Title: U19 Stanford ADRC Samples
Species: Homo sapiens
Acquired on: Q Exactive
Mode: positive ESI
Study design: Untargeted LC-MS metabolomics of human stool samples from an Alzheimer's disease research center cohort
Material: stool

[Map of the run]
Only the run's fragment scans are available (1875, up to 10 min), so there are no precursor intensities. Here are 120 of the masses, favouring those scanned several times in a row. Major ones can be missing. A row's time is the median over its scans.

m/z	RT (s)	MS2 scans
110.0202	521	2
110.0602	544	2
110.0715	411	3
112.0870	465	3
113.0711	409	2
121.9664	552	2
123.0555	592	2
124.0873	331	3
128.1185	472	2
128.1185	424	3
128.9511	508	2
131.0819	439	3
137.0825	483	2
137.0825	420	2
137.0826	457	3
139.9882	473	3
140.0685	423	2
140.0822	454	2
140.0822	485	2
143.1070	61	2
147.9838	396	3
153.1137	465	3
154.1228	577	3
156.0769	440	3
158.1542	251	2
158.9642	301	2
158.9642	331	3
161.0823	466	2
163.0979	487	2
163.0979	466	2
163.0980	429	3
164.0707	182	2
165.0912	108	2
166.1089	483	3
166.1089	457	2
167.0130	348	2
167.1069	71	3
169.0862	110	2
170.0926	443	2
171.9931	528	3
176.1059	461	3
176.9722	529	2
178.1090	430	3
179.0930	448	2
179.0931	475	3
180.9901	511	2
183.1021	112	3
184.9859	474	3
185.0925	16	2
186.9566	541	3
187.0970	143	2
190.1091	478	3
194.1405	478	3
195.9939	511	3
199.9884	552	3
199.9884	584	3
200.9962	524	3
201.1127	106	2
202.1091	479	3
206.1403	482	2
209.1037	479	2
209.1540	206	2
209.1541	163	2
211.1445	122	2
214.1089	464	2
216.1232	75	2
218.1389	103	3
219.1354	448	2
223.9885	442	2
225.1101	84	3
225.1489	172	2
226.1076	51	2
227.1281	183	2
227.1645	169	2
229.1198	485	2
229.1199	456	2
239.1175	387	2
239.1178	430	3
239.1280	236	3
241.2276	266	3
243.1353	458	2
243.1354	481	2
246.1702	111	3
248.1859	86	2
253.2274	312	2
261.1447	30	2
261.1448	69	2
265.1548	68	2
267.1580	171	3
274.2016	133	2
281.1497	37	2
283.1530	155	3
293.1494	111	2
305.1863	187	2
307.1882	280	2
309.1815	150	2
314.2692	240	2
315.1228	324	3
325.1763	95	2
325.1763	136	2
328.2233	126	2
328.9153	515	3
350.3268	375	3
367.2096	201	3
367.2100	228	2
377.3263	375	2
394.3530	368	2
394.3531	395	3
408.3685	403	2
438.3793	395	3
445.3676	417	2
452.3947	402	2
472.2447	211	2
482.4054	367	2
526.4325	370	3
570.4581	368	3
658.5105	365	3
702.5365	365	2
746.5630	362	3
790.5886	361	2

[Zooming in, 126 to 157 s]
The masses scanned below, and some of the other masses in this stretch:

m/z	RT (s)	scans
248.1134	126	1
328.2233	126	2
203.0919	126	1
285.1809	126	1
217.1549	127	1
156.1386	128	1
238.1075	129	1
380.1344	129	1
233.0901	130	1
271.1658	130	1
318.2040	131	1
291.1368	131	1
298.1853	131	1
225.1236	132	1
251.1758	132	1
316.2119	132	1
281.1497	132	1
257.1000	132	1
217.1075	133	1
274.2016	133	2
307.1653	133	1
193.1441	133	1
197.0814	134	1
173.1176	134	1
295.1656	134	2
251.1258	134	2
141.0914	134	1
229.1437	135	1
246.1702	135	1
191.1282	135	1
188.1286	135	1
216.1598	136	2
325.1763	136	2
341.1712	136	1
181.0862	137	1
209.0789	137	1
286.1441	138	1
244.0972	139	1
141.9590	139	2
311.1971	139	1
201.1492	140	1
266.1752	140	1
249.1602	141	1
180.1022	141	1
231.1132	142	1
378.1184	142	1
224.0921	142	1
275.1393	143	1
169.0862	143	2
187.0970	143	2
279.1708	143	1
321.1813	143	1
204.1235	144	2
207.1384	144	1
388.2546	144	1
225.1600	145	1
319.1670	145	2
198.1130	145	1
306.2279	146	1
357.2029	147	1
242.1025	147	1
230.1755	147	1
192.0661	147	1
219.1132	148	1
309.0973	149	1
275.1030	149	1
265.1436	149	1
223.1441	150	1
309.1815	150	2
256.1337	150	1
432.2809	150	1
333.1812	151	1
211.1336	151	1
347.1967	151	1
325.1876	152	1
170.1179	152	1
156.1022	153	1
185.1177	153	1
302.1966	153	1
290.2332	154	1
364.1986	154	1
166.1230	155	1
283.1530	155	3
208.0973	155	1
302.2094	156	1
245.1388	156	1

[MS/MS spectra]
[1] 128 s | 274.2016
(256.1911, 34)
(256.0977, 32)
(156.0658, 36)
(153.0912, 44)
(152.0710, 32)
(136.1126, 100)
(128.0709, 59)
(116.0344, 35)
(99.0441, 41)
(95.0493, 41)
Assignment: Ion formula probably C14H28NO4+.
Annotated peaks: m/z 256.1911 C14H26NO3+; m/z 136.1126 C9H14N+; m/z 128.0709 C6H10NO2+; m/z 116.0344 C4H6NO3+; m/z 99.0441 C5H7O2+; m/z 95.0493 C6H7O+

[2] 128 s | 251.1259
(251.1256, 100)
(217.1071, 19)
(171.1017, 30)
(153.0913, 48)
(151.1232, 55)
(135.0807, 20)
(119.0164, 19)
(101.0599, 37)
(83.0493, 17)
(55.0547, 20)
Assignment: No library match. No formula scored well. Small ions: 171.1017 C9H15O3+, 101.0599 C5H9O2+, 83.0493 C5H7O+, 55.0547 C4H7+.

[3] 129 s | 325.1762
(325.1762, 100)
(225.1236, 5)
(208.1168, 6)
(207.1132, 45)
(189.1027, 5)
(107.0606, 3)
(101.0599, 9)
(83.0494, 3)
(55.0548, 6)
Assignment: Ion formula probably C16H25N2O5+. This scan alone may not settle the call.
Annotated peaks: m/z 325.1762 C16H25N2O5+ (precursor); m/z 225.1236 C11H17N2O3+; m/z 207.1132 C11H15N2O2+; m/z 189.1027 C11H13N2O+; m/z 107.0606 C6H7N2+; m/z 101.0599 C5H9O2+; m/z 83.0494 C5H7O+; m/z 55.0548 C4H7+

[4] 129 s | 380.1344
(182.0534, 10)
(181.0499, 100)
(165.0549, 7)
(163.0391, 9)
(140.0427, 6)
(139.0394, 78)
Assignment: Ion C18H22NO8+, likely [M+NH4]+ of C18H18O8; structure open.
Annotated peaks: m/z 181.0499 C9H9O4+; m/z 165.0549 C9H9O3+; m/z 163.0391 C9H7O3+; m/z 139.0394 C7H7O3+

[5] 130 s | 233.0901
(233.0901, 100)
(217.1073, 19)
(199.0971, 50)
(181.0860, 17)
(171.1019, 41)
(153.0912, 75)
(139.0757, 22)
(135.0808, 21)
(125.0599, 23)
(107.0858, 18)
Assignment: Ion C10H14N2NaO3+, likely [M+Na]+ of C10H14N2O3; structure open. This ion alone may not settle the call.
Annotated peaks: m/z 233.0901 C10H14N2NaO3+ (precursor); m/z 181.0860 C10H13O3+; m/z 153.0912 C9H13O2+; m/z 139.0757 C8H11O2+; m/z 135.0808 C9H11O+; m/z 125.0599 C7H9O2+; m/z 107.0858 C8H11+

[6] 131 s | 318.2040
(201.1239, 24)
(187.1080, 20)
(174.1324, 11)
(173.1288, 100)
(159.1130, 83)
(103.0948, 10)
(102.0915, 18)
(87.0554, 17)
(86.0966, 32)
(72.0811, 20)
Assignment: Ion C14H28N3O5+, likely [M+H]+ of C14H27N3O5; structure open. Class: Carboxylic acids and derivatives.
Ranked candidates for C14H27N3O5 [M+H]+: Ser-Val-Ile, CCC(C)C(NC(=O)C(NC(=O)C(N)CO)C(C)C)C(=O)O 0.20; Ser-Val-Leu, CC(C)CC(NC(=O)C(NC(=O)C(N)CO)C(C)C)C(=O)O 0.15; Ser-Leu-Val, CC(C)CC(NC(=O)C(N)CO)C(=O)NC(C(=O)O)C(C)C 0.07; other 0.58
Annotated peaks: m/z 201.1239 C9H17N2O3+; m/z 187.1080 C8H15N2O3+; m/z 173.1288 C8H17N2O2+; m/z 159.1130 C7H15N2O2+; m/z 102.0915 C5H12NO+; m/z 87.0554 C3H7N2O+; m/z 86.0966 C5H12N+; m/z 72.0811 C4H10N+

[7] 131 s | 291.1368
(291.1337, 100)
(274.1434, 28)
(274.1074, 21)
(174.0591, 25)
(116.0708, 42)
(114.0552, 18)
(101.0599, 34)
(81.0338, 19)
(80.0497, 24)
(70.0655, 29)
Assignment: Ion C15H19N2O4+, likely [M+H]+ of C15H18N2O4; structure open.
Annotated peaks: m/z 291.1337 C15H19N2O4+ (precursor); m/z 274.1074 C15H16NO4+; m/z 116.0708 C5H10NO2+; m/z 114.0552 C5H8NO2+; m/z 101.0599 C5H9O2+; m/z 81.0338 C5H5O+; m/z 80.0497 C5H6N+; m/z 70.0655 C4H8N+

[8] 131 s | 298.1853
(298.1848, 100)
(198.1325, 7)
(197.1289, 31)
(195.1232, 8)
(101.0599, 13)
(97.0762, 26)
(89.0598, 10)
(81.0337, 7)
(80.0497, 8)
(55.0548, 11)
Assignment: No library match. No formula scored well. Small ions: 101.0599 C5H9O2+, 97.0762 C5H9N2+, 89.0598 C4H9O2+, 81.0337 C5H5O+, 80.0497 C5H6N+, 55.0548 C4H7+. Possible markers: 89.0598 (polyethylene glycol unit).

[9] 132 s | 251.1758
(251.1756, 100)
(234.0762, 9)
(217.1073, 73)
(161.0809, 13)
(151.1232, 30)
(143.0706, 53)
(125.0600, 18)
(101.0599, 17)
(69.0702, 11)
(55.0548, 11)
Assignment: Composition C14H23N2O2+; not identified further. This scan alone may not settle the call.

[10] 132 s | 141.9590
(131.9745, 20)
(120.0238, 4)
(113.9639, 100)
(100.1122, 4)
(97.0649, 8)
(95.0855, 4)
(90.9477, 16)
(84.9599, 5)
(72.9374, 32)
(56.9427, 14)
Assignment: Likely inorganic or metal-containing ion.

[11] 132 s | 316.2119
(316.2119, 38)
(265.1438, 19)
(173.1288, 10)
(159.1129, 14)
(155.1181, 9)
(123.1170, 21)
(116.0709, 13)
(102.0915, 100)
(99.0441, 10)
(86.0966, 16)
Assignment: Ion C16H30NO5+, likely [M+H]+ of C16H29NO5; structure open. This scan alone may not settle the call.
Ranked candidates for C16H29NO5 [M+H]+: COC(=O)CCC(=O)OCCN1C(C)(C)CC(O)CC1(C)C 0.11; other 0.89
Annotated peaks: m/z 316.2119 C16H30NO5+ (precursor); m/z 123.1170 C9H15+; m/z 116.0709 C5H10NO2+; m/z 102.0915 C5H12NO+; m/z 99.0441 C5H7O2+; m/z 86.0966 C5H12N+

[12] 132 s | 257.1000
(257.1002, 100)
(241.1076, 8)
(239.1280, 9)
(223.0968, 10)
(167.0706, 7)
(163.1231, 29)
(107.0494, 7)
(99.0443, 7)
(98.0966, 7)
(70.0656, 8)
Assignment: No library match. No formula scored well. Small ions: 107.0494 C7H7O+, 99.0443 C5H7O2+, 98.0966 C6H12N+, 70.0656 C4H8N+. Possible markers: 70.0656 (proline immonium).

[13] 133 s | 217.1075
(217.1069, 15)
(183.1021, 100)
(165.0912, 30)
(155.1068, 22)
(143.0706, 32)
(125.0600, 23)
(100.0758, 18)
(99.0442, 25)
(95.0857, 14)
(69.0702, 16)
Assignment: Composition C10H17O5+; not identified further.

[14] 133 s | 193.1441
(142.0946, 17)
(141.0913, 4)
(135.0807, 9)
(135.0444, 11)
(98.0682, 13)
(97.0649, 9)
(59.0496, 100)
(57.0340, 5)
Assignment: Ion C9H21O4+, likely [M+H]+ of C9H20O4; structure open. Class: Organooxygen compounds.
Annotated peaks: m/z 141.0913 C8H13O2+; m/z 97.0649 C6H9O+; m/z 59.0496 C3H7O+; m/z 57.0340 C3H5O+

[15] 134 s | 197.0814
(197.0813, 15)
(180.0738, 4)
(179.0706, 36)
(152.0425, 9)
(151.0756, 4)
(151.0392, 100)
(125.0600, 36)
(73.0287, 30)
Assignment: Tentatively beta-Hydroxypropiovanillone, COc1cc(C(=O)CCO)ccc1O (C10H12O4, [M+H]+). Class: Organooxygen compounds.
Ranked candidates for C10H12O4 [M+H]+: beta-Hydroxypropiovanillone, COc1cc(C(=O)CCO)ccc1O 0.57; 3-hydroxy-1-(3-hydroxy-4-methoxyphenyl)propan-1-one, COc1ccc(C(=O)CCO)cc1O 0.03; other 0.40
Annotated peaks: m/z 197.0813 C10H13O4+ (precursor); m/z 179.0706 C10H11O3+; m/z 151.0756 C9H11O2+; m/z 151.0392 C8H7O3+; m/z 125.0600 C7H9O2+; m/z 73.0287 C3H5O2+

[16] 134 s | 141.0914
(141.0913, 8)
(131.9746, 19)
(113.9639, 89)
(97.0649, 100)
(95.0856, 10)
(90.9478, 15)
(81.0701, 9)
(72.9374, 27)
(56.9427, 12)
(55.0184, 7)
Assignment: Composition C8H13O2+; not identified further. Much of the strong signal is not assigned to this ion.

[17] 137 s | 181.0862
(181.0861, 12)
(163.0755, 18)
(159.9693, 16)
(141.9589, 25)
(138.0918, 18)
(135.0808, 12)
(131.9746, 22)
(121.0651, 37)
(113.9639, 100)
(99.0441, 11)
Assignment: Composition C10H13O3+; not identified further. This scan alone may not settle the call. Much of the strong signal is not assigned to this ion.

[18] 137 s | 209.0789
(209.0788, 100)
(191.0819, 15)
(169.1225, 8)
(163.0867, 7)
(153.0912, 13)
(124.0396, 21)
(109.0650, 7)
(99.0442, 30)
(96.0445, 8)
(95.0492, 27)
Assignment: Ion C9H14NaO4+, likely [M+Na]+ of C9H14O4; structure open. This ion alone may not settle the call.
Annotated peaks: m/z 209.0788 C9H14NaO4+ (precursor); m/z 109.0650 C7H9O+; m/z 99.0442 C5H7O2+; m/z 95.0492 C6H7O+

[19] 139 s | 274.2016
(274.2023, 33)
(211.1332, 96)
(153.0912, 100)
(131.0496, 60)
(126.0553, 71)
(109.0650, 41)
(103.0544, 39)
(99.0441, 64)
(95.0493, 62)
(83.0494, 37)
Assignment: Ion formula probably C14H28NO4+. This scan alone may not settle the call.
Annotated peaks: m/z 274.2023 C14H28NO4+ (precursor); m/z 211.1332 C12H19O3+; m/z 131.0496 C9H7O+; m/z 126.0553 C6H8NO2+; m/z 109.0650 C7H9O+; m/z 103.0544 C8H7+; m/z 99.0441 C5H7O2+; m/z 95.0493 C6H7O+; m/z 83.0494 C5H7O+

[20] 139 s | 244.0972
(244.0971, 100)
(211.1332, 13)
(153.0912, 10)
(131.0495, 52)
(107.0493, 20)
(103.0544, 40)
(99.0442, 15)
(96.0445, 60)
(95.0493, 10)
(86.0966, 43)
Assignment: Ion formula probably C14H14NO3+.
Ranked candidates for C14H14NO3 [M]+: 2-(3-hydroxypyridin-1-ium-1-yl)-3-phenylpropanoate, O=C(O)C(Cc1ccccc1)[n+]1cccc(O)c1 0.38; other 0.62
Annotated peaks: m/z 244.0971 C14H14NO3+ (precursor); m/z 131.0495 C9H7O+; m/z 107.0493 C7H7O+; m/z 103.0544 C8H7+; m/z 99.0442 C5H7O2+; m/z 96.0445 C5H6NO+; m/z 95.0493 C6H7O+

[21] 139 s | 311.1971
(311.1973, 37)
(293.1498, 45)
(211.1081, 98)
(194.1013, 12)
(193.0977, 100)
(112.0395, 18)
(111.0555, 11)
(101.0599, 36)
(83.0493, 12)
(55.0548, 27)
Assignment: Ion formula probably C16H27N2O4+. This ion alone may not settle the call.
Annotated peaks: m/z 311.1973 C16H27N2O4+ (precursor); m/z 211.1081 C10H15N2O3+; m/z 193.0977 C10H13N2O2+; m/z 112.0395 C5H6NO2+; m/z 111.0555 C5H7N2O+; m/z 101.0599 C5H9O2+; m/z 83.0493 C5H7O+; m/z 55.0548 C4H7+

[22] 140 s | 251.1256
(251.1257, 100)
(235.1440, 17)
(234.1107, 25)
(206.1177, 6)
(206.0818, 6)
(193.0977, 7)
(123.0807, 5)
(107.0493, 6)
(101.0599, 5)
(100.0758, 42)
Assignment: Composition C12H20NaO4+; not identified further. This ion alone may not settle the call.

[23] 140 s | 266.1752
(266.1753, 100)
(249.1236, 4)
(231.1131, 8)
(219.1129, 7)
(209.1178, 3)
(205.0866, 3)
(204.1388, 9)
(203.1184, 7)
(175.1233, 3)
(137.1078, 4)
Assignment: Ion formula probably C15H24NO3+.

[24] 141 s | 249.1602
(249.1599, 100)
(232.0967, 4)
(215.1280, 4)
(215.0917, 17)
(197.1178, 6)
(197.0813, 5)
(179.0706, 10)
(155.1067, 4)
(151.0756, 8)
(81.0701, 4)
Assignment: Composition C14H21N2O2+; not identified further. This scan alone may not settle the call.

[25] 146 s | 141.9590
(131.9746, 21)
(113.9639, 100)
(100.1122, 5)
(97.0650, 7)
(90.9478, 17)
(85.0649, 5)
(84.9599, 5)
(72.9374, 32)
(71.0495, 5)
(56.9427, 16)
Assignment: Likely inorganic or metal-containing ion.

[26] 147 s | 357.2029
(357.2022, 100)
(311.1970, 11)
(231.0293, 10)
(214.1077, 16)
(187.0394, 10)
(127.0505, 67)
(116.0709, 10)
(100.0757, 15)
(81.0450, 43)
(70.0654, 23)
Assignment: Ion formula probably C17H29N2O6+.
Annotated peaks: m/z 357.2022 C17H29N2O6+ (precursor); m/z 311.1970 C16H27N2O4+; m/z 214.1077 C10H16NO4+; m/z 187.0394 C11H7O3+; m/z 127.0505 C5H7N2O2+; m/z 116.0709 C5H10NO2+; m/z 100.0757 C5H10NO+; m/z 81.0450 C4H5N2+; m/z 70.0654 C4H8N+

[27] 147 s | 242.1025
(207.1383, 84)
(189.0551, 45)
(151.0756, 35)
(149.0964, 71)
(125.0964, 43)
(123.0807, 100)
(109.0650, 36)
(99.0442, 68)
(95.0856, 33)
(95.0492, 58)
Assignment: Ion C11H16NO5+, likely [M+NH4]+ of C11H12O5; structure open.
Annotated peaks: m/z 189.0551 C11H9O3+; m/z 151.0756 C9H11O2+; m/z 149.0964 C10H13O+; m/z 125.0964 C8H13O+; m/z 123.0807 C8H11O+; m/z 109.0650 C7H9O+; m/z 99.0442 C5H7O2+; m/z 95.0856 C7H11+; m/z 95.0492 C6H7O+

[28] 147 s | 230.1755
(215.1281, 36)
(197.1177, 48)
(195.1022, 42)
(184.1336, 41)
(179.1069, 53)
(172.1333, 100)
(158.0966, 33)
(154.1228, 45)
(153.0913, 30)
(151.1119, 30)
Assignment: Ion formula probably C12H24NO3+.
Annotated peaks: m/z 184.1336 C10H18NO2+; m/z 172.1333 C9H18NO2+; m/z 154.1228 C9H16NO+; m/z 153.0913 C9H13O2+; m/z 151.1119 C10H15O+

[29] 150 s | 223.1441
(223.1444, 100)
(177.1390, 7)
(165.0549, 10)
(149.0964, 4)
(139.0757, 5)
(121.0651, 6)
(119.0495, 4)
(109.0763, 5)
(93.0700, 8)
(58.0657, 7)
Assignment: Ion formula probably C12H19N2O2+. The call may need more than this one scan.
Annotated peaks: m/z 223.1444 C12H19N2O2+ (precursor); m/z 177.1390 C11H17N2+; m/z 149.0964 C10H13O+; m/z 139.0757 C8H11O2+; m/z 121.0651 C8H9O+; m/z 119.0495 C8H7O+; m/z 109.0763 C6H9N2+; m/z 93.0700 C7H9+; m/z 58.0657 C3H8N+

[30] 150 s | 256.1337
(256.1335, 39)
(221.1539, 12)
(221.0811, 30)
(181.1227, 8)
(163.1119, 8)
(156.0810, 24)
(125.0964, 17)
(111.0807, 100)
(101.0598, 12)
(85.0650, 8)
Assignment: Ion C16H18NO2+, likely [M]+ of C16H18NO2; structure open.
Ranked candidates for C16H18NO2 [M]+: O=C(O)CCCC[n+]1ccc(-c2ccccc2)cc1 (in silico) 0.16; other 0.84
Annotated peaks: m/z 256.1335 C16H18NO2+ (precursor); m/z 163.1119 C11H15O+; m/z 156.0810 C11H10N+; m/z 125.0964 C8H13O+; m/z 111.0807 C7H11O+; m/z 101.0598 C5H9O2+; m/z 85.0650 C5H9O+

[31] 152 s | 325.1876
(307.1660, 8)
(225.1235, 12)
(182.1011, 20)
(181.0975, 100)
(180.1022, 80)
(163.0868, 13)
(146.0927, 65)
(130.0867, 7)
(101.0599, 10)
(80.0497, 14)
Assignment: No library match. Tentative formulas, best first: C15H25N4O4+ 0.50. If right, neutral C15H24N4O4, [M+H]+. If C15H25N4O4+: assigned product ions: 225.1235 C11H17N2O3+, 181.0975 C9H13N2O2+, 180.1022 C10H14NO2+, 163.0868 C9H11N2O+, 146.0927 C5H12N3O2+, 130.0867 C6H12NO2+, 101.0599 C5H9O2+, 80.0497 C5H6N+.

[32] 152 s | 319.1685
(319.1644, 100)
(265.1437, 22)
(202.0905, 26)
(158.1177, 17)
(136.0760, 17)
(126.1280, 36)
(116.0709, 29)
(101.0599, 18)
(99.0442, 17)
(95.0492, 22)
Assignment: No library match. No formula scored well. Small ions: 158.1177 C8H16NO2+, 126.1280 C8H16N+, 116.0709 C5H10NO2+, 101.0599 C5H9O2+, 99.0442 C5H7O2+, 95.0492 C6H7O+.

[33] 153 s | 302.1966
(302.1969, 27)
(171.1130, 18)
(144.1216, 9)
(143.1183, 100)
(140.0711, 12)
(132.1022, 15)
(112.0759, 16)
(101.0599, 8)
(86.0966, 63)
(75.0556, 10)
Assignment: Composition C15H28NO5+; not identified further. This scan alone may not settle the call.

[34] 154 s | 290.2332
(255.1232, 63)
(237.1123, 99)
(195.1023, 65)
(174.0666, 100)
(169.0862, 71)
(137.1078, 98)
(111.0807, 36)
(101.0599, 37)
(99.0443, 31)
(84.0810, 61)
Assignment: Ion formula probably C15H32NO4+. This scan alone may not settle the call. Much of the strong signal is not assigned to this ion.

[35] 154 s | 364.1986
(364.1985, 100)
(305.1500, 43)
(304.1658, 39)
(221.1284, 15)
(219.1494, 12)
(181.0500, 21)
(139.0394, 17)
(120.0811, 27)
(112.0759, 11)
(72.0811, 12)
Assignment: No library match. No formula scored well. Small ions: 139.0394 C7H7O3+, 120.0811 C8H10N+, 112.0759 C6H10NO+, 72.0811 C4H10N+. Possible markers: 120.0811 (phenylalanine immonium).

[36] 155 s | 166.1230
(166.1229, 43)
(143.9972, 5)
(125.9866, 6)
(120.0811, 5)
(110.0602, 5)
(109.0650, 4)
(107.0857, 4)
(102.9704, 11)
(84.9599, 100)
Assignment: Ion formula probably C10H16NO+. Much of the strong signal is not assigned to this ion.

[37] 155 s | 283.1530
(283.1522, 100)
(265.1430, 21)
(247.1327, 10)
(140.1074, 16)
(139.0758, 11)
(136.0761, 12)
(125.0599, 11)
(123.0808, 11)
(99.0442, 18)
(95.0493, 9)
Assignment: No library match. No formula scored well. Mass differences fit H2O to 265.1430, 2 H2O to 247.1327. Small ions: 140.1074 C8H14NO+, 139.0758 C8H11O2+, 136.0761 C8H10NO+, 125.0599 C7H9O2+, 123.0808 C8H11O+, 99.0442 C5H7O2+, 95.0493 C6H7O+. Possible markers: 136.0761 (tyrosine immonium).

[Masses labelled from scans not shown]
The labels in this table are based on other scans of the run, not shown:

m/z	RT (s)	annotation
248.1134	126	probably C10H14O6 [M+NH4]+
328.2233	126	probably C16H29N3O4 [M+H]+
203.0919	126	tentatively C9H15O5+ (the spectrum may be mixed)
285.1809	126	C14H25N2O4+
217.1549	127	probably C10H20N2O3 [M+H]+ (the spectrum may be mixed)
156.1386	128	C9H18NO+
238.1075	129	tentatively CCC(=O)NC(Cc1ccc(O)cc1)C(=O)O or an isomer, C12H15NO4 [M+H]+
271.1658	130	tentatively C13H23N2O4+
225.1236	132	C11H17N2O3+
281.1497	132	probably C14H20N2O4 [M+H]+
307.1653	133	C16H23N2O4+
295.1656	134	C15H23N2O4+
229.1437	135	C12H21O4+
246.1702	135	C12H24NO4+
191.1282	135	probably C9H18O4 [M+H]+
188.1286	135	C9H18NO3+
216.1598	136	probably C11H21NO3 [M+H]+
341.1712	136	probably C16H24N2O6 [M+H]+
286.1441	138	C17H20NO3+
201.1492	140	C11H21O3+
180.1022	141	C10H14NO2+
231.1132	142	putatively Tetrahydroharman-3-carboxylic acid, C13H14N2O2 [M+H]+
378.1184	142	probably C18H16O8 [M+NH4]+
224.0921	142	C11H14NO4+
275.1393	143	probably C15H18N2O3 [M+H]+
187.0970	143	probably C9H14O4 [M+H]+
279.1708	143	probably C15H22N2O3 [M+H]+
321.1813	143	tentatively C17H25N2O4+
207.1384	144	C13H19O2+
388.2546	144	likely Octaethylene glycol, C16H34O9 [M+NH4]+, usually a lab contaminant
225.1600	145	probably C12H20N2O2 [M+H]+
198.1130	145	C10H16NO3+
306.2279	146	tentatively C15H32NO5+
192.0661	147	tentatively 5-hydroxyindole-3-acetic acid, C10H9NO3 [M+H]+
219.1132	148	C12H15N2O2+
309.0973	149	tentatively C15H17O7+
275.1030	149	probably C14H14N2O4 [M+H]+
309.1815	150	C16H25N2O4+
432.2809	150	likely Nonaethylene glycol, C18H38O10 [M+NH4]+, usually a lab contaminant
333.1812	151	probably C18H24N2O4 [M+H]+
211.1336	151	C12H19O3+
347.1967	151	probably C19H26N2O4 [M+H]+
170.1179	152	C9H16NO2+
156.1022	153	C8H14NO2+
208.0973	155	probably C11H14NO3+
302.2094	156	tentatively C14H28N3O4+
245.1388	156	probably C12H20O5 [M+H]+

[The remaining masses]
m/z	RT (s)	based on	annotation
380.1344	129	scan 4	probably C18H18O8 [M+NH4]+
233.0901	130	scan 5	probably C10H14N2O3 [M+Na]+
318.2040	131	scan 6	probably C14H27N3O5 [M+H]+
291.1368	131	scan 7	probably C15H18N2O4 [M+H]+
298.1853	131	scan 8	no label
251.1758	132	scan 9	probably C14H23N2O2+
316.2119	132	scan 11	probably C16H29NO5 [M+H]+
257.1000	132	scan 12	no label
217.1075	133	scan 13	probably C10H17O5+
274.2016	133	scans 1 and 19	tentatively C14H28NO4+
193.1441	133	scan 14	probably C9H20O4 [M+H]+
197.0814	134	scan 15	tentatively beta-Hydroxypropiovanillone, C10H12O4 [M+H]+
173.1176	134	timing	probably [M+H-H2O]+ of the molecule that gives 191.1282 (C9H18O4)
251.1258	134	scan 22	probably C12H20NaO4+
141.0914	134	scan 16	probably C8H13O2+ (the spectrum may be mixed)
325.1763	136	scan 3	tentatively C16H25N2O5+
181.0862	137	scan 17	probably C10H13O3+ (the spectrum may be mixed)
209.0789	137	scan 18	probably C9H14O4 [M+Na]+
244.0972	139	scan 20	tentatively C14H14NO3+
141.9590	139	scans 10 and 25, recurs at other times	probably an inorganic or metal-containing ion (perhaps background, or a peak's tail)
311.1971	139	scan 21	tentatively C16H27N2O4+
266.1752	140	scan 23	tentatively C15H24NO3+
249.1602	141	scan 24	probably C14H21N2O2+
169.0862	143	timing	probably [M+H-H2O]+ of the molecule that gives 187.0970 (C9H14O4)
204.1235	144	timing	probably [M+NH4]+ of the molecule that gives 187.0970 (C9H14O4)
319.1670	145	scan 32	no label
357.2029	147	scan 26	tentatively C17H29N2O6+
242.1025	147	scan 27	probably C11H12O5 [M+NH4]+
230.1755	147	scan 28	tentatively C12H24NO3+
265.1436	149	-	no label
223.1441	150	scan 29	tentatively C12H19N2O2+
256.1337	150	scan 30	probably C16H18NO2 [M]+
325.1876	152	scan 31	no label
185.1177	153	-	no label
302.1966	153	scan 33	probably C15H28NO5+
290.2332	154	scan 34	tentatively C15H32NO4+ (the spectrum may be mixed)
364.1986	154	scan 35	no label
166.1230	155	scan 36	tentatively C10H16NO+ (the spectrum may be mixed)
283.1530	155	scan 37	no label

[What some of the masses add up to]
- At 135 s, 2 masses probably come from one molecule, C9H18O4: 191.1282 [M+H]+ and 173.1176 [M+H-H2O]+.
- At 143 s, 3 masses probably come from one molecule, C9H14O4: 187.0970 [M+H]+, 204.1235 [M+NH4]+ and 169.0862 [M+H-H2O]+.